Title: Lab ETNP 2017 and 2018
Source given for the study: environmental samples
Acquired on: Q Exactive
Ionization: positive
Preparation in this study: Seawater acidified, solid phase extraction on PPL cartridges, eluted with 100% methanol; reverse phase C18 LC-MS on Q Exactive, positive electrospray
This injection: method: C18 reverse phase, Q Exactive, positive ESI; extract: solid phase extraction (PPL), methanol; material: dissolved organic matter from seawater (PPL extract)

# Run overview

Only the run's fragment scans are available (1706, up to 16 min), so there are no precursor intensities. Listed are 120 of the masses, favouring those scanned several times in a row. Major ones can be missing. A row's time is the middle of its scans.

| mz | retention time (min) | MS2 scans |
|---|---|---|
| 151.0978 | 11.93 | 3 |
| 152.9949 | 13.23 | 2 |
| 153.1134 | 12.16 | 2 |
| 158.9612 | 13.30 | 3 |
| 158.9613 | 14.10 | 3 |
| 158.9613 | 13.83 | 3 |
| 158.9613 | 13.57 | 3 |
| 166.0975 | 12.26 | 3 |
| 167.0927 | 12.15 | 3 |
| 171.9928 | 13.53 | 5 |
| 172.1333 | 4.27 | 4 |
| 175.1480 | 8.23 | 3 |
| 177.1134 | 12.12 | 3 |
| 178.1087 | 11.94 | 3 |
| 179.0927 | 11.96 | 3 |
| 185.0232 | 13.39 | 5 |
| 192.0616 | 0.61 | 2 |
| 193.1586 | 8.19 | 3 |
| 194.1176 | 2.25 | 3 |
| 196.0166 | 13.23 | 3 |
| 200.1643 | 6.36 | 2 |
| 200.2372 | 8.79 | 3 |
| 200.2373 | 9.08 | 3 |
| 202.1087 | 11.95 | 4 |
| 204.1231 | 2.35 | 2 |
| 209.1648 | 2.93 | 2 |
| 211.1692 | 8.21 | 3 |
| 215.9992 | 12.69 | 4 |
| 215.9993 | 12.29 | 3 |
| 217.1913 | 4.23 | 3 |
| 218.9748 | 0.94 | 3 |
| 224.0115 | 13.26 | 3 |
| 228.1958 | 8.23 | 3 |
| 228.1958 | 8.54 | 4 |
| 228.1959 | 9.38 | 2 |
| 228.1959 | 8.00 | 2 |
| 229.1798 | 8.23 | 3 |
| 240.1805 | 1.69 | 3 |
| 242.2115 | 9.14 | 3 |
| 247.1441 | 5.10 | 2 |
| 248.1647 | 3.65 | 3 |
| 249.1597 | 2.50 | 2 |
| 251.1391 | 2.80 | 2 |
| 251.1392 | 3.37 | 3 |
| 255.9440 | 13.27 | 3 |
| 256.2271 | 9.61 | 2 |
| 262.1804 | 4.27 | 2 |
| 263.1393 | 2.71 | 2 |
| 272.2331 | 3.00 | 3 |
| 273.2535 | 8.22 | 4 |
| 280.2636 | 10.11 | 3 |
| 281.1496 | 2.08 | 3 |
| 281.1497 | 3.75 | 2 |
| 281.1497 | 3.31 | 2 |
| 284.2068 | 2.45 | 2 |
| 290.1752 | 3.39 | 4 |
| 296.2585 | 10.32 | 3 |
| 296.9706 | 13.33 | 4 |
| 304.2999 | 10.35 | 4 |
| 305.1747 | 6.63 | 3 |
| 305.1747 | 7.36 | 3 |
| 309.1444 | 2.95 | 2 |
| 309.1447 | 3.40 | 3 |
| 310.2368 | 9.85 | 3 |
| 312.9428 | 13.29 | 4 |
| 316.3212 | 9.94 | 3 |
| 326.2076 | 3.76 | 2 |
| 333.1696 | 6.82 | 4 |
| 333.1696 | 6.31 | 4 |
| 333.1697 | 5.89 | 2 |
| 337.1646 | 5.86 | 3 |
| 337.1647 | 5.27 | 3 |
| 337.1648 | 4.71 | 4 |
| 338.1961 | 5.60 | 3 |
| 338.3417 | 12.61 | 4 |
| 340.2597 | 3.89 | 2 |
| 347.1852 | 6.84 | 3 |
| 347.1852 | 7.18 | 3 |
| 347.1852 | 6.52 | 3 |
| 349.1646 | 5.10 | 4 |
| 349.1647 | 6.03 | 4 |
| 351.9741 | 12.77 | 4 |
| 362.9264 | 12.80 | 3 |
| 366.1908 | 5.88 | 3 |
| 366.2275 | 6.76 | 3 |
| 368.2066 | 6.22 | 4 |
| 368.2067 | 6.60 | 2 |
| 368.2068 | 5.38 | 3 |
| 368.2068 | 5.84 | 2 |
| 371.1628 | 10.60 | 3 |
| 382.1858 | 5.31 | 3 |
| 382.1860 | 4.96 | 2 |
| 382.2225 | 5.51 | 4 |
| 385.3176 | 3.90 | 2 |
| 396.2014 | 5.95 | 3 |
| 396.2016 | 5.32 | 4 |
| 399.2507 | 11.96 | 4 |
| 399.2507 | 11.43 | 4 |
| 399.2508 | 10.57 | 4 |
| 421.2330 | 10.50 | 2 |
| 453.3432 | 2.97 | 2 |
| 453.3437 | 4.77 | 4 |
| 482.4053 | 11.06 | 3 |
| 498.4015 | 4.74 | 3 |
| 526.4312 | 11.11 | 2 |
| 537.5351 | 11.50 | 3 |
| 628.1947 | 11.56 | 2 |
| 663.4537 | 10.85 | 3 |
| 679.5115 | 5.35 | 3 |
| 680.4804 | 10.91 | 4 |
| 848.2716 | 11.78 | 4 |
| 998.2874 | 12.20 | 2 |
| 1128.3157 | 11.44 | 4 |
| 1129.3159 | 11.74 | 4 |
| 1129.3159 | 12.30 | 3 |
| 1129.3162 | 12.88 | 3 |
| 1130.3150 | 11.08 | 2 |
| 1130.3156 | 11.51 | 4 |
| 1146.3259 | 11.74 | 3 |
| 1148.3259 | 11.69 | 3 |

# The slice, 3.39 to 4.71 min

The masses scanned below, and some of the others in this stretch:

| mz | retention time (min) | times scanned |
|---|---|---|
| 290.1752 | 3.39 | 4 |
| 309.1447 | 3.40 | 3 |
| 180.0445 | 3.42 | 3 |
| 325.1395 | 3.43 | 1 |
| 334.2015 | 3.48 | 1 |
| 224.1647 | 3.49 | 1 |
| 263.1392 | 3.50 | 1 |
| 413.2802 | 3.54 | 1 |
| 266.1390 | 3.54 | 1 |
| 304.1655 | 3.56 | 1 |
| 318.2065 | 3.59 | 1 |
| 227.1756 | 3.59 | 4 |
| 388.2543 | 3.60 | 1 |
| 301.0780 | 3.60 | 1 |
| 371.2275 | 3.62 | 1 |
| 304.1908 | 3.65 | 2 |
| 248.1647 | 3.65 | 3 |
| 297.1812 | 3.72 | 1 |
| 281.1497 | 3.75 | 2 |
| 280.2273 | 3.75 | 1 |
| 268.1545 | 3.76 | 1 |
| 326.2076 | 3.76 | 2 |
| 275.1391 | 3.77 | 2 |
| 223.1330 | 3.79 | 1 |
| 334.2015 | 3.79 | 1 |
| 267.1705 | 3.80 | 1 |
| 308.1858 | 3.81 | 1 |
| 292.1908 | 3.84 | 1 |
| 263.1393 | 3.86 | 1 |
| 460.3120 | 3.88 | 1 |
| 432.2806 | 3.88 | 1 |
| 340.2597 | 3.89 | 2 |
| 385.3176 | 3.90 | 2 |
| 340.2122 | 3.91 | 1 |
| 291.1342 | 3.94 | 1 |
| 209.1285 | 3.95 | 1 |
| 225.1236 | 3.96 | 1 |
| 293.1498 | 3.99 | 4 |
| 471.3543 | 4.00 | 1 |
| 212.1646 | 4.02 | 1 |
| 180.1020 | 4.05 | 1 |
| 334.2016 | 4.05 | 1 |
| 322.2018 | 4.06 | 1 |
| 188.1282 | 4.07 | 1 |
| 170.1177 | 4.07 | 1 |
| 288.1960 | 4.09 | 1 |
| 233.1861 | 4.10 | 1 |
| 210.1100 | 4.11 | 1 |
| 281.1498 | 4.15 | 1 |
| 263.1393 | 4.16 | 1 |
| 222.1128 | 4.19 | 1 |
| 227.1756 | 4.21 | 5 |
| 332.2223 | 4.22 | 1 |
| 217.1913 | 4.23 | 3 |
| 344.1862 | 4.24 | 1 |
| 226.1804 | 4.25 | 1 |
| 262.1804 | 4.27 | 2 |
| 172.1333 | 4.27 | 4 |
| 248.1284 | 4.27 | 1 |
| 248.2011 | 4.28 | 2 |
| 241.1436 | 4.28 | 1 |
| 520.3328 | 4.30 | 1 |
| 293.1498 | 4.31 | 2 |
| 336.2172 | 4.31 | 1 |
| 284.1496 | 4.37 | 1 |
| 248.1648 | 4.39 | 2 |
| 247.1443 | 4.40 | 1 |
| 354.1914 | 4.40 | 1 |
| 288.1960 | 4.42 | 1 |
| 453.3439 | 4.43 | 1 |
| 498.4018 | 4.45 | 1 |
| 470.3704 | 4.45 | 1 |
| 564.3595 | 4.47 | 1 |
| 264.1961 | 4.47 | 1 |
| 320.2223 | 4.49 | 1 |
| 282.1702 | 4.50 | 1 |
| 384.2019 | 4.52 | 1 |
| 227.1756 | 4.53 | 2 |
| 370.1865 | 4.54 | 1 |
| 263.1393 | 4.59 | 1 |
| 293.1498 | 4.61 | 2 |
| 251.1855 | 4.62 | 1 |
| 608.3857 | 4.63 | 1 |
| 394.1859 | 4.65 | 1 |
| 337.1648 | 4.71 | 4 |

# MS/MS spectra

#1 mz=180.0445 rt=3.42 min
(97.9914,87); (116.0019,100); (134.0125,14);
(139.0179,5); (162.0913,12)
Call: Likely calcium adduct ion: CaC6H10N3O+. Confidence 0.90.

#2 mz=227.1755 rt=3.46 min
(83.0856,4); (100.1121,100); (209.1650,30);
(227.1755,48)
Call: Composition C12H23N2O2+; not identified further. Confidence 1.00.
Peak formulas, by exact mass:
227.1755 precursor
209.1650 C12H21N2O+ (H2O lost)
100.1121 C6H14N+ (C6H9NO2 lost)
83.0856 C6H11+ (C6H12N2O2 lost)

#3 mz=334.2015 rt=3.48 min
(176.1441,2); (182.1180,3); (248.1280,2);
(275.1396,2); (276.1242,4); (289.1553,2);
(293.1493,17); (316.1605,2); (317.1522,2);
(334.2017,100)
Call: Ion formula probably C19H28NO4+. This scan alone may not settle the call.

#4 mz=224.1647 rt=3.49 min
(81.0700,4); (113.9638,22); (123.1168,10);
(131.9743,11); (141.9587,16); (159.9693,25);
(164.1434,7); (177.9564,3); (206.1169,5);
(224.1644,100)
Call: Ion formula probably C13H22NO2+. Possibly formed in the source.

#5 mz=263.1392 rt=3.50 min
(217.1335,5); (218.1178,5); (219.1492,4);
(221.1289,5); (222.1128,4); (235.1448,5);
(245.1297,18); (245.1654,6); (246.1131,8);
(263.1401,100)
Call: Composition C14H19N2O3+; not identified further. Confidence 0.99.
Peak formulas, by exact mass:
263.1401 precursor
246.1131 C14H16NO3+ (NH3 lost)
235.1448 C13H19N2O2+ (CO lost)
222.1128 C12H16NO3+ (C2H3N lost)
221.1289 C12H17N2O2+ (C2H2O lost)
219.1492 C13H19N2O+ (CO2 lost)
218.1178 C13H16NO2+ (CH3NO lost)
217.1335 C13H17N2O+ (CH2O2 lost)

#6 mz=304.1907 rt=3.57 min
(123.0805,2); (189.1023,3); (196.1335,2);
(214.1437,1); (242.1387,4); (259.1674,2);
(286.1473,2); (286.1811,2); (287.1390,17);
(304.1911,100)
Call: Ion formula probably C18H26NO3+. This ion alone may not settle the call.

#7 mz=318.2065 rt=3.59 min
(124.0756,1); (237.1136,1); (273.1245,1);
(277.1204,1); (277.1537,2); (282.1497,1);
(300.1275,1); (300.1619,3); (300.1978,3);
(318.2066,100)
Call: Ion formula probably C19H28NO3+.

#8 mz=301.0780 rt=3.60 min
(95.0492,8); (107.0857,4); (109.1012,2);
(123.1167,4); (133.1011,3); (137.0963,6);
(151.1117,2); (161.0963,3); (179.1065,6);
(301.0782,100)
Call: Small ions: 137.0963 C9H13O+, 107.0857 C8H11+, 95.0492 C6H7O+.

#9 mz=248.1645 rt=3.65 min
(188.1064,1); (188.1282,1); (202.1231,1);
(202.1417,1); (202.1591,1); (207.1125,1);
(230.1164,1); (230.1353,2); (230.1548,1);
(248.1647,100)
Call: Ion formula probably C15H22NO2+.

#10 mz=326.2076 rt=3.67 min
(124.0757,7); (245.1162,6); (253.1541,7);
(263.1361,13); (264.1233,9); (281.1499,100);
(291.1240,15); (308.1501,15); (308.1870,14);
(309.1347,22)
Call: Mass differences fit C2H7N to 281.1499. Small ions: 124.0757 C7H10NO+.

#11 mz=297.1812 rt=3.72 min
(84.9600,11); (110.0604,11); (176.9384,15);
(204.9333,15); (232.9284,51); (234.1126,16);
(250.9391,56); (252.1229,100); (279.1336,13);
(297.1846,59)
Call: Mass differences fit C2H7N to 252.1229. Small ions: 110.0604 C6H8NO+.

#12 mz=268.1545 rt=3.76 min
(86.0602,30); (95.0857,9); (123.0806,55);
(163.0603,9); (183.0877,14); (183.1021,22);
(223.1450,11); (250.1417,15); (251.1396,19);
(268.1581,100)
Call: Tentative formulas, best first: C14H22NO4+, score 0.90. Top candidate: [M+H]+ of C14H21NO4. Under C14H22NO4+: peaks explained: 183.1021 C10H15O3+, 123.0806 C8H11O+, 95.0857 C7H11+, 86.0602 C4H8NO+.

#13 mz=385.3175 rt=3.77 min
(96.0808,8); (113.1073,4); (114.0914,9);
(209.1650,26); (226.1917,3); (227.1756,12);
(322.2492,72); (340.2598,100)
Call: Tentative formulas, best first: C20H41N4O3+, score 0.80. Top candidate: [M+H]+ of C20H40N4O3. Under C20H41N4O3+: assigned product ions: 340.2598 C18H34N3O3+, 322.2492 C18H32N3O2+, 227.1756 C12H23N2O2+, 209.1650 C12H21N2O+, 114.0914 C6H12NO+, 96.0808 C6H10N+. Mass differences fit C2H7N to 340.2598.

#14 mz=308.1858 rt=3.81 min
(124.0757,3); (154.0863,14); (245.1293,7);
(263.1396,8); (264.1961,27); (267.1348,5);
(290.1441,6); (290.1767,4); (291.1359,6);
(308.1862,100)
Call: Ion formula probably C17H26NO4+. Confidence 0.88.
Peak formulas, by exact mass:
308.1862 precursor
264.1961 C16H26NO2+ (CO2 lost)
154.0863 C8H12NO2+ (C9H14O2 lost)
124.0757 C7H10NO+ (C10H16O3 lost)

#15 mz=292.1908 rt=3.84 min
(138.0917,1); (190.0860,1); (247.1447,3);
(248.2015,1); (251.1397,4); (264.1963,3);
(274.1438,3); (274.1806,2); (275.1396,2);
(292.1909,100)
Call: Composition C17H26NO3+; not identified further. This scan alone may not settle the call.

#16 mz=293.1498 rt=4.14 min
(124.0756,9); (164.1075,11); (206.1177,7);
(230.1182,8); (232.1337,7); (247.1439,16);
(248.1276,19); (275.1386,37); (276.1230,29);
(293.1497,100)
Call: C15H21N2O4+; most likely C15H20N2O4 as [M+H]+. No structure assigned. Confidence 0.73.
Chance of each structure for C15H20N2O4 [M+H]+:
Bripiodionen, CC(C)C1OC(=C2C(=O)C(CC(N)=O)N=C2O)C=CC1C 0.17
Epiderstatin, CC1CC(C)C(O)=NC1=CC(=O)CC1CC(=O)N=C(O)C1 0.09
none of these 0.74
Peak formulas, by exact mass:
293.1497 precursor
276.1230 C15H18NO4+ (NH3 lost)
275.1386 C15H19N2O3+ (H2O lost)
248.1276 C14H18NO3+ (CH3NO lost)
247.1439 C14H19N2O2+ (CH2O2 lost)
232.1337 C14H18NO2+ (CH3NO2 lost)
230.1182 C14H16NO2+ (CH5NO2 lost)
206.1177 C12H16NO2+ (C3H5NO2 lost)
164.1075 C10H14NO+ (C5H7NO3 lost)
124.0756 C7H10NO+ (C8H11NO3 lost)

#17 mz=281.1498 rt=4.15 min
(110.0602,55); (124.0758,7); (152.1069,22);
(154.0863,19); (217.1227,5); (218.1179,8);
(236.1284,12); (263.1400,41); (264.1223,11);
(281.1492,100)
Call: Composition C14H21N2O4+; not identified further. Confidence 0.91.
Peak formulas, by exact mass:
281.1492 precursor
264.1223 C14H18NO4+ (NH3 lost)
263.1400 C14H19N2O3+ (H2O lost)
236.1284 C13H18NO3+ (CH3NO lost)
218.1179 C13H16NO2+ (CH5NO2 lost)
154.0863 C8H12NO2+ (C6H9NO2 lost)
152.1069 C9H14NO+ (C5H7NO3 lost)
124.0758 C7H10NO+ (C7H11NO3 lost)
110.0602 C6H8NO+ (C8H13NO3 lost)

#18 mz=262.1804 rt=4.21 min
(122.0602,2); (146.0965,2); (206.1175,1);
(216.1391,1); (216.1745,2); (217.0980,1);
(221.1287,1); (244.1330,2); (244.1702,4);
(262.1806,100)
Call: Composition C16H24NO2+; not identified further. Confidence 0.98.
Chance of each structure for C16H23NO2 [M+H]+:
CC1CC2=CC(=O)C3CCCN4CCCC23C4(O)C1 0.06
CC1CC2CC(=O)C3=CCCN4CCCC32C4(O)C1 0.05
none of these 0.89
Peak formulas, by exact mass:
262.1806 precursor
244.1702 C16H22NO+ (H2O lost)
216.1745 C15H22N+ (CH2O2 lost)
216.1391 C14H18NO+ (C2H6O lost)
206.1175 C12H16NO2+ (C4H8 lost)
146.0965 C10H12N+ (C6H12O2 lost)
122.0602 C7H8NO+ (C9H16O lost)

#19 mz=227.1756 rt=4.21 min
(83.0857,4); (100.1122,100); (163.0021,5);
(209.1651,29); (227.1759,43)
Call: Composition C12H23N2O2+; not identified further. Confidence 1.00.
Peak formulas, by exact mass:
227.1759 precursor
209.1651 C12H21N2O+ (H2O lost)
100.1122 C6H14N+ (C6H9NO2 lost)

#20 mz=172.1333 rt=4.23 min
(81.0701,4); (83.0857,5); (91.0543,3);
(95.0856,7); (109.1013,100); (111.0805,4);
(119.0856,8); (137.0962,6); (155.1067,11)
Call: Composition C9H18NO2+; not identified further. Confidence 1.00.
Peak formulas, by exact mass:
155.1067 C9H15O2+ (NH3 lost)
137.0962 C9H13O+ (H2O + NH3 lost)
119.0856 C9H11+ (2 H2O + NH3 lost)
111.0805 C7H11O+ (C2H7NO lost)
109.1013 C8H13+ (CH5NO2 lost)
95.0856 C7H11+ (C2H7NO2 lost)
83.0857 C6H11+ (C3H7NO2 lost)
81.0701 C6H9+ (C3H9NO2 lost)

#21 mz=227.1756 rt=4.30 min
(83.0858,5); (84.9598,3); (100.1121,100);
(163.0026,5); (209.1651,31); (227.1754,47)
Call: Composition C12H23N2O2+; not identified further. Confidence 1.00.
Peak formulas, by exact mass:
227.1754 precursor
209.1651 C12H21N2O+ (H2O lost)
100.1121 C6H14N+ (C6H9NO2 lost)
83.0858 C6H11+ (C6H12N2O2 lost)

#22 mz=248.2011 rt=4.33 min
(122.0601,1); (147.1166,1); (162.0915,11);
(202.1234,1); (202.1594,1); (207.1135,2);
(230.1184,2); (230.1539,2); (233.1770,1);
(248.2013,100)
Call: Composition C16H26NO+; not identified further. Confidence 0.92.
Peak formulas, by exact mass:
248.2013 precursor
202.1594 C14H20N+ (C2H6O lost)
162.0915 C10H12NO+ (C6H14 lost)
147.1166 C11H15+ (C5H11NO lost)
122.0601 C7H8NO+ (C9H18 lost)

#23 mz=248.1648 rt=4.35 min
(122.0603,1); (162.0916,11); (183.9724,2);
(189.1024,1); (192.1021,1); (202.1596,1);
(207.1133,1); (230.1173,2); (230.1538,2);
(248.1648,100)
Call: Composition C15H22NO2+; not identified further. Confidence 0.99.
Peak formulas, by exact mass:
248.1648 precursor
230.1538 C15H20NO+ (H2O lost)
202.1596 C14H20N+ (CH2O2 lost)
192.1021 C11H14NO2+ (C4H8 lost)
162.0916 C10H12NO+ (C5H10O lost)
122.0603 C7H8NO+ (C8H14O lost)

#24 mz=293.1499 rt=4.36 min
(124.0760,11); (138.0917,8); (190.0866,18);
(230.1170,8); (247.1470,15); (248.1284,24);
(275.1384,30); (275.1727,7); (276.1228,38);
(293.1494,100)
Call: C15H21N2O4+; most likely C15H20N2O4 as [M+H]+. No structure assigned. Confidence 0.73.
Chance of each structure for C15H20N2O4 [M+H]+:
Bripiodionen, CC(C)C1OC(=C2C(=O)C(CC(N)=O)N=C2O)C=CC1C 0.17
Epiderstatin, CC1CC(C)C(O)=NC1=CC(=O)CC1CC(=O)N=C(O)C1 0.09
none of these 0.74
Peak formulas, by exact mass:
293.1494 precursor
276.1228 C15H18NO4+ (NH3 lost)
275.1384 C15H19N2O3+ (H2O lost)
248.1284 C14H18NO3+ (CH3NO lost)
230.1170 C14H16NO2+ (CH5NO2 lost)
190.0866 C11H12NO2+ (C4H9NO2 lost)
138.0917 C8H12NO+ (C7H9NO3 lost)
124.0760 C7H10NO+ (C8H11NO3 lost)

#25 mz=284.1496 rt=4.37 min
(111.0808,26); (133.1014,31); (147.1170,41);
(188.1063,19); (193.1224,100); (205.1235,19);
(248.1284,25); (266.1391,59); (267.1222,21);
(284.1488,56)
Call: Composition C14H22NO5+; not identified further. Confidence 0.99.
Peak formulas, by exact mass:
284.1488 precursor
267.1222 C14H19O5+ (NH3 lost)
266.1391 C14H20NO4+ (H2O lost)
248.1284 C14H18NO3+ (2 H2O lost)
193.1224 C12H17O2+ (C2H5NO3 lost)
188.1063 C12H14NO+
147.1170 C11H15+ (C3H7NO5 lost)
133.1014 C10H13+ (C4H9NO5 lost)
111.0808 C7H11O+ (C7H11NO4 lost)

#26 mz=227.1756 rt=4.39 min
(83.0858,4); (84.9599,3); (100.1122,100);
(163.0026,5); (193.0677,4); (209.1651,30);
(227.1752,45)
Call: Composition C12H23N2O2+; not identified further. Confidence 1.00.
Peak formulas, by exact mass:
227.1752 precursor
209.1651 C12H21N2O+ (H2O lost)
100.1122 C6H14N+ (C6H9NO2 lost)

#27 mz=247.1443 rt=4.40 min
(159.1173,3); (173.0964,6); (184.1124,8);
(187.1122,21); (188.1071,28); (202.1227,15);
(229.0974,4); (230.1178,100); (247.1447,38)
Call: Composition C14H19N2O2+; not identified further. Confidence 0.99.
Peak formulas, by exact mass:
247.1447 precursor
230.1178 C14H16NO2+ (NH3 lost)
202.1227 C13H16NO+ (CH3NO lost)
188.1071 C12H14NO+ (C2H5NO lost)
187.1122 C13H15O+ (CH4N2O lost)
184.1124 C13H14N+ (CH5NO2 lost)
173.0964 C12H13O+ (C2H6N2O lost)

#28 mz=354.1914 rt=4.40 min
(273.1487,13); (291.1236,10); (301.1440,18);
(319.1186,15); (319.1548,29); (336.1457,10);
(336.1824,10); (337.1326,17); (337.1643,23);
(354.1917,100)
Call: Composition C18H28NO6+; not identified further. Confidence 1.00.
Peak formulas, by exact mass:
354.1917 precursor
337.1643 C18H25O6+ (NH3 lost)
319.1548 C18H23O5+ (H2O + NH3 lost)
301.1440 C18H21O4+ (2 H2O + NH3 lost)
291.1236 C16H19O5+
273.1487 C17H21O3+

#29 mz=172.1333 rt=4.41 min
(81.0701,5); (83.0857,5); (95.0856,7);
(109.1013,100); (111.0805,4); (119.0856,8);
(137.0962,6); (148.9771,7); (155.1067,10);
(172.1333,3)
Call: C9H18NO2+; most likely C9H14O2 as [M+NH4]+. No structure assigned. Confidence 0.83.
Peak formulas, by exact mass:
172.1333 precursor
155.1067 C9H15O2+ (NH3 lost)
137.0962 C9H13O+ (H2O + NH3 lost)
119.0856 C9H11+ (2 H2O + NH3 lost)
111.0805 C7H11O+ (C2H7NO lost)
109.1013 C8H13+ (CH5NO2 lost)
95.0856 C7H11+ (C2H7NO2 lost)
83.0857 C6H11+ (C3H7NO2 lost)
81.0701 C6H9+ (C3H9NO2 lost)

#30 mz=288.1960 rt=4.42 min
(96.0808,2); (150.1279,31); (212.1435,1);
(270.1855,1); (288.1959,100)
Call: Composition C18H26NO2+; not identified further. Confidence 0.99.
Peak formulas, by exact mass:
288.1959 precursor
212.1435 C15H18N+ (C3H8O2 lost)
150.1279 C10H16N+ (C8H10O2 lost)
96.0808 C6H10N+ (C12H16O2 lost)

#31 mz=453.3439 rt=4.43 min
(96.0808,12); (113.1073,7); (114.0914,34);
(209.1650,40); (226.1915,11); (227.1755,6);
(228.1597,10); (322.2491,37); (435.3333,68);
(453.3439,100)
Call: Composition C24H45N4O4+; not identified further. Confidence 0.99.
Peak formulas, by exact mass:
453.3439 precursor
435.3333 C24H43N4O3+ (H2O lost)
322.2491 C18H32N3O2+ (C6H13NO2 lost)
228.1597 C12H22NO3+
227.1755 C12H23N2O2+
226.1915 C12H24N3O+
209.1650 C12H21N2O+
114.0914 C6H12NO+
113.1073 C6H13N2+
96.0808 C6H10N+

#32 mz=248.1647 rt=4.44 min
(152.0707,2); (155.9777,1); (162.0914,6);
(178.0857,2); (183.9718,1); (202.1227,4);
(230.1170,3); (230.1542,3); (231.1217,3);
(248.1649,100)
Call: Composition C15H22NO2+; not identified further. Confidence 0.98.
Peak formulas, by exact mass:
248.1649 precursor
230.1542 C15H20NO+ (H2O lost)
202.1227 C13H16NO+ (C2H6O lost)
178.0857 C10H12NO2+ (C5H10 lost)
162.0914 C10H12NO+ (C5H10O lost)
152.0707 C8H10NO2+ (C7H12 lost)

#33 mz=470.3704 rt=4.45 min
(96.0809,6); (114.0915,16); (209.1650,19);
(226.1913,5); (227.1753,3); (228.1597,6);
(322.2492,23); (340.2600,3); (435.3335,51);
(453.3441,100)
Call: [M+NH4]+ of C24H44N4O4; best candidate, uncertain: O=C1CCCCCNC(=O)CCCCCNC(=O)CCCCCNC(=O)CCCCCN1. Confidence 0.63.
Chance of each structure for C24H44N4O4 [M+NH4]+:
O=C1CCCCCNC(=O)CCCCCNC(=O)CCCCCNC(=O)CCCCCN1 0.63
none of these 0.37
Peak formulas, by exact mass:
453.3441 C24H45N4O4+ (NH3 lost)
435.3335 C24H43N4O3+ (H2O + NH3 lost)
322.2492 C18H32N3O2+ (C6H16N2O2 lost)
228.1597 C12H22NO3+
226.1913 C12H24N3O+
209.1650 C12H21N2O+
114.0915 C6H12NO+
96.0809 C6H10N+

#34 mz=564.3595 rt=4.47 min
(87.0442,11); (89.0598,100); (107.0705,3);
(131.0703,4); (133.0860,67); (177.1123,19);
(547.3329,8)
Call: [M+NH4]+ of dodecaethylene glycol (C24H50O13); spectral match. OCCOCCOCCOCCOCCOCCOCCOCCOCCOCCOCCOCCO.
Peak formulas, by exact mass:
547.3329 C24H51O13+ (NH3 lost)
177.1123 C8H17O4+ (*CCOCCOCCOCCO)
133.0860 C6H13O3+ (*CCOCCOCCO)
131.0703 C6H11O3+
89.0598 C4H9O2+ (*CCOCCO)
87.0442 C4H7O2+

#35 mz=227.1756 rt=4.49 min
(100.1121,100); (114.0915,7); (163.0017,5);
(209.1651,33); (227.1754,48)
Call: Composition C12H23N2O2+; not identified further. Confidence 1.00.
Peak formulas, by exact mass:
227.1754 precursor
209.1651 C12H21N2O+ (H2O lost)
114.0915 C6H12NO+ (C6H11NO lost)
100.1121 C6H14N+ (C6H9NO2 lost)

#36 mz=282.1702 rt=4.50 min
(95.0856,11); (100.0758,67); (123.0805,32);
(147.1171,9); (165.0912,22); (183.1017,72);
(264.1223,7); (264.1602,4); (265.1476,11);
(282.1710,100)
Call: Composition C15H24NO4+; not identified further. Confidence 1.00.
Peak formulas, by exact mass:
282.1710 precursor
264.1602 C15H22NO3+ (H2O lost)
183.1017 C10H15O3+ (C5H9NO lost)
165.0912 C10H13O2+ (C5H11NO2 lost)
147.1171 C11H15+ (C4H9NO4 lost)
123.0805 C8H11O+ (C7H13NO3 lost)
100.0758 C5H10NO+ (C10H14O3 lost)
95.0856 C7H11+ (C8H13NO4 lost)

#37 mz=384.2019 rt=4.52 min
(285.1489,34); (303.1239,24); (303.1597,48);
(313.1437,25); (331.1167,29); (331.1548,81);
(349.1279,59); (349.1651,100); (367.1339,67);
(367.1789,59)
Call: C19H30NO7+; most likely C19H26O7 as [M+NH4]+. No structure assigned. Confidence 0.93.
Peak formulas, by exact mass:
349.1651 C19H25O6+ (H2O + NH3 lost)
331.1548 C19H23O5+ (2 H2O + NH3 lost)
313.1437 C19H21O4+
303.1597 C18H23O4+
303.1239 C17H19O5+
285.1489 C18H21O3+

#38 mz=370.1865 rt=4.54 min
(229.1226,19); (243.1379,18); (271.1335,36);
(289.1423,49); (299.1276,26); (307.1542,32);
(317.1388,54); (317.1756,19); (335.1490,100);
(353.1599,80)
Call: C18H28NO7+; most likely C18H24O7 as [M+NH4]+. No structure assigned. Confidence 0.96.
Peak formulas, by exact mass:
353.1599 C18H25O7+ (NH3 lost)
335.1490 C18H23O6+ (H2O + NH3 lost)
317.1388 C18H21O5+ (2 H2O + NH3 lost)
307.1542 C17H23O5+ (CH5NO2 lost)
299.1276 C18H19O4+
271.1335 C17H19O3+
243.1379 C16H19O2+
229.1226 C15H17O2+

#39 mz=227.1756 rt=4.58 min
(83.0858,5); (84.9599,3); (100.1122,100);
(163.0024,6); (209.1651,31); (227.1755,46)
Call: Composition C12H23N2O2+; not identified further. Confidence 1.00.
Peak formulas, by exact mass:
227.1755 precursor
209.1651 C12H21N2O+ (H2O lost)
100.1122 C6H14N+ (C6H9NO2 lost)
83.0858 C6H11+ (C6H12N2O2 lost)

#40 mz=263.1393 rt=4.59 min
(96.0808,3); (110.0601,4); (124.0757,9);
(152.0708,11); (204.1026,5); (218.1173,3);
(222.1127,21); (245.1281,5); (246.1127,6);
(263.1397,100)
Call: Composition C14H19N2O3+; not identified further. Confidence 0.98.
Peak formulas, by exact mass:
263.1397 precursor
246.1127 C14H16NO3+ (NH3 lost)
245.1281 C14H17N2O2+ (H2O lost)
222.1127 C12H16NO3+ (C2H3N lost)
218.1173 C13H16NO2+ (CH3NO lost)
204.1026 C12H14NO2+ (C2H5NO lost)
152.0708 C8H10NO2+ (C6H9NO lost)
124.0757 C7H10NO+ (C7H9NO2 lost)
110.0601 C6H8NO+ (C8H11NO2 lost)
96.0808 C6H10N+ (C8H9NO3 lost)

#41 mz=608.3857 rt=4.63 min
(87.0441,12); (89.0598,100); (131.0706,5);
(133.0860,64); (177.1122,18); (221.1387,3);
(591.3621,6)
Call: Level 3: C26H54O14 | [M+NH4]+ | HO-PEG13-OH or isomer | OCCOCCOCCOCCOCCOCCOCCOCCOCCOCCOCCOCCOCCO.
Peak formulas, by exact mass:
221.1387 C10H21O5+
177.1122 C8H17O4+
133.0860 C6H13O3+
89.0598 C4H9O2+
87.0441 C4H7O2+

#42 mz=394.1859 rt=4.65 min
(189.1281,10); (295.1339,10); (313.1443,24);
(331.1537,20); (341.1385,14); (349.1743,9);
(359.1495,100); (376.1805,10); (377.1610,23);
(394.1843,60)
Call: C20H28NO7+; most likely C20H24O7 as [M+NH4]+. No structure assigned. Confidence 0.96.
Peak formulas, by exact mass:
394.1843 precursor
377.1610 C20H25O7+ (NH3 lost)
359.1495 C20H23O6+ (H2O + NH3 lost)
341.1385 C20H21O5+ (2 H2O + NH3 lost)
331.1537 C19H23O5+ (CH5NO2 lost)
313.1443 C19H21O4+
295.1339 C19H19O3+
189.1281 C13H17O+

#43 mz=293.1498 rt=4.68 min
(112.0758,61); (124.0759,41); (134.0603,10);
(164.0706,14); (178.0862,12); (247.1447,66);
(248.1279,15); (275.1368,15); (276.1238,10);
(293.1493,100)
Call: Composition C15H21N2O4+; not identified further. Confidence 0.99.
Peak formulas, by exact mass:
293.1493 precursor
276.1238 C15H18NO4+ (NH3 lost)
248.1279 C14H18NO3+ (CH3NO lost)
247.1447 C14H19N2O2+ (CH2O2 lost)
178.0862 C10H12NO2+ (C5H9NO2 lost)
164.0706 C9H10NO2+ (C6H11NO2 lost)
134.0603 C8H8NO+ (C7H13NO3 lost)
124.0759 C7H10NO+ (C8H11NO3 lost)
112.0758 C6H10NO+ (C9H11NO3 lost)

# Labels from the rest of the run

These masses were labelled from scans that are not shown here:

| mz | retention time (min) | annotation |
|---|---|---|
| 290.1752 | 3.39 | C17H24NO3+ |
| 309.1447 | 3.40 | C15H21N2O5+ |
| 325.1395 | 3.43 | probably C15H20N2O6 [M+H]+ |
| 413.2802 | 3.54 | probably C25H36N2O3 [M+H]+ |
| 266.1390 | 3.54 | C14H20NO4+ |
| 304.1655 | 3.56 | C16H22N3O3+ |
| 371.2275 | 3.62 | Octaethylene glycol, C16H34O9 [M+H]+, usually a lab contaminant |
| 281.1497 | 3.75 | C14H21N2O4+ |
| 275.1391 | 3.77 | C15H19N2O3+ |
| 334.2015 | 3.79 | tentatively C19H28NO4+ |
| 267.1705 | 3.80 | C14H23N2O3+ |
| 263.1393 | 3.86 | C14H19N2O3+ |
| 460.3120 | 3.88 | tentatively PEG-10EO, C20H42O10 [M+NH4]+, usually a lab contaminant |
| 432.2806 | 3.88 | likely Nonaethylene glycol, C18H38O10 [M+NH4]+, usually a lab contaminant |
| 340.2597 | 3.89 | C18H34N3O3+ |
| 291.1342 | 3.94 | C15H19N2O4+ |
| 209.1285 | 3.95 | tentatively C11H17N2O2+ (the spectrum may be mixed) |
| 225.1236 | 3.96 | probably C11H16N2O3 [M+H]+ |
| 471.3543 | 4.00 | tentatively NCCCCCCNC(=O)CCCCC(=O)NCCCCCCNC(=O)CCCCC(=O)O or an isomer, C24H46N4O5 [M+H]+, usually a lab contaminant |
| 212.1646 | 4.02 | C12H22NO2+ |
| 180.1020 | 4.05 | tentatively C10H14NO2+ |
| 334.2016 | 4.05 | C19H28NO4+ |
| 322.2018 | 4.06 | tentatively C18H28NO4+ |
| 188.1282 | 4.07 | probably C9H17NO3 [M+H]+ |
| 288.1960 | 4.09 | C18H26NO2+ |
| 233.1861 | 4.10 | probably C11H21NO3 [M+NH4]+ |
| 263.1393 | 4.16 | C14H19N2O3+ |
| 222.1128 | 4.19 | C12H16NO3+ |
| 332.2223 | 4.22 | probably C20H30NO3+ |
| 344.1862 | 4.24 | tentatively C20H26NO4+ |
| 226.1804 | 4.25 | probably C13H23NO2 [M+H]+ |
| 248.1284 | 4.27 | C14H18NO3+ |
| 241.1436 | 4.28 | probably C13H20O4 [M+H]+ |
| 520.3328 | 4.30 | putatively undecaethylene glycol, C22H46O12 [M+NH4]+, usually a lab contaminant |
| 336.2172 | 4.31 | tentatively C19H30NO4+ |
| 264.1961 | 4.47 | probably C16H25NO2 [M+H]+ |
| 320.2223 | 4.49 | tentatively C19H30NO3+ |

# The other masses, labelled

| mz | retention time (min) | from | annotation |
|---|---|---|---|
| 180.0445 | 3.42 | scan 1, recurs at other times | probably a calcium adduct ion (perhaps background, or a peak's tail) |
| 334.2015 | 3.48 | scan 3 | tentatively C19H28NO4+ |
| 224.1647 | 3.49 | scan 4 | tentatively C13H22NO2+ |
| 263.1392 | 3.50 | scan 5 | C14H19N2O3+ |
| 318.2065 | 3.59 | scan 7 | tentatively C19H28NO3+ |
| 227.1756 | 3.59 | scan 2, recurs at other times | C12H23N2O2+ (perhaps background, or a peak's tail) |
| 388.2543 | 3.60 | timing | probably [M+NH4]+ of the molecule that gives 371.2275 (Octaethylene glycol), usually a lab contaminant |
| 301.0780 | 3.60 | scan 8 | unlabelled |
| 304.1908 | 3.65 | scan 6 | tentatively C18H26NO3+ |
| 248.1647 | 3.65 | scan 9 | tentatively C15H22NO2+ |
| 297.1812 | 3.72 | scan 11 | unlabelled |
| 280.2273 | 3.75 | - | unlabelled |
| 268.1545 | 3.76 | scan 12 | unlabelled |
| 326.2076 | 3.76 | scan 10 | unlabelled |
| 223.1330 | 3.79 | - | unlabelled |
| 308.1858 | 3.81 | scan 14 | tentatively C17H26NO4+ |
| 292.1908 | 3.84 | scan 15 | probably C17H26NO3+ |
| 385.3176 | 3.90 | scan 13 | unlabelled |
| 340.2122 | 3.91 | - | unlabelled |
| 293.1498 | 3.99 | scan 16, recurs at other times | probably C15H20N2O4 [M+H]+ (perhaps background, or a peak's tail) |
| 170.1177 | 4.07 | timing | probably [M+H-H2O]+ of the molecule that gives 188.1282 (C9H17NO3) |
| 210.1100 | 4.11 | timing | probably [M+Na]+ of the molecule that gives 188.1282 (C9H17NO3) |
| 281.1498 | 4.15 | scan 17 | C14H21N2O4+ |
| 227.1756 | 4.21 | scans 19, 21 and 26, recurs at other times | C12H23N2O2+ (perhaps background, or a peak's tail) |
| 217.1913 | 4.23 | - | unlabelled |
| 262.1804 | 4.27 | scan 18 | C16H24NO2+ |
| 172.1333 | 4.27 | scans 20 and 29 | probably C9H14O2 [M+NH4]+ |
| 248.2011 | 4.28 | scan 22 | C16H26NO+ |
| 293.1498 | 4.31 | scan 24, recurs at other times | probably C15H20N2O4 [M+H]+ (perhaps background, or a peak's tail) |
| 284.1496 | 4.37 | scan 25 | C14H22NO5+ |
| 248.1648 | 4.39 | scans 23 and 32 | C15H22NO2+ |
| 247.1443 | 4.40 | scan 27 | C14H19N2O2+ |
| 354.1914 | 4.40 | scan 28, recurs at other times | C18H28NO6+ (perhaps background, or a peak's tail) |
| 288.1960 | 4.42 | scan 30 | C18H26NO2+ |
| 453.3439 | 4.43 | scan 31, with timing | probably [M+H]+ of the molecule that gives 470.3704 (tentatively O=C1CCCCCNC(=O)CCCCCNC(=O)CCCCCNC(=O)CCCCCN1), usually a lab contaminant |
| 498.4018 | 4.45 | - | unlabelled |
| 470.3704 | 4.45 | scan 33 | tentatively O=C1CCCCCNC(=O)CCCCCNC(=O)CCCCCNC(=O)CCCCCN1, C24H44N4O4 [M+NH4]+, usually a lab contaminant |
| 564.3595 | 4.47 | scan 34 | putatively dodecaethylene glycol, C24H50O13 [M+NH4]+, usually a lab contaminant |
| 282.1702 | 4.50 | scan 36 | C15H24NO4+ |
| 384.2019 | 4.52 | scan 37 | probably C19H26O7 [M+NH4]+ |
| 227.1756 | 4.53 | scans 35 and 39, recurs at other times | C12H23N2O2+ (perhaps background, or a peak's tail) |
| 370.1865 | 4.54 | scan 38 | probably C18H24O7 [M+NH4]+ |
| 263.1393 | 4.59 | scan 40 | C14H19N2O3+ |
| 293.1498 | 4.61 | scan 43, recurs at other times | C15H21N2O4+ (perhaps background, or a peak's tail) |
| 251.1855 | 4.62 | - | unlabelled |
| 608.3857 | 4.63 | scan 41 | tentatively HO-PEG13-OH or an isomer, C26H54O14 [M+NH4]+, usually a lab contaminant |
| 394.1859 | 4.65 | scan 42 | probably C20H24O7 [M+NH4]+ |
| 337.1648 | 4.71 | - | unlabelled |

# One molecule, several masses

- At 3.62 min, 2 masses probably come from one molecule, Octaethylene glycol (C16H34O9), usually a lab contaminant: 371.2275 [M+H]+ and 388.2543 [M+NH4]+.
- At 4.07 min, 3 masses probably come from one molecule, C9H17NO3: 188.1282 [M+H]+, 210.1100 [M+Na]+ and 170.1177 [M+H-H2O]+.
- At 4.45 min, 2 masses probably come from one molecule, tentatively O=C1CCCCCNC(=O)CCCCCNC(=O)CCCCCNC(=O)CCCCCN1 (C24H44N4O4), usually a lab contaminant: 470.3704 [M+NH4]+ and 453.3439 [M+H]+.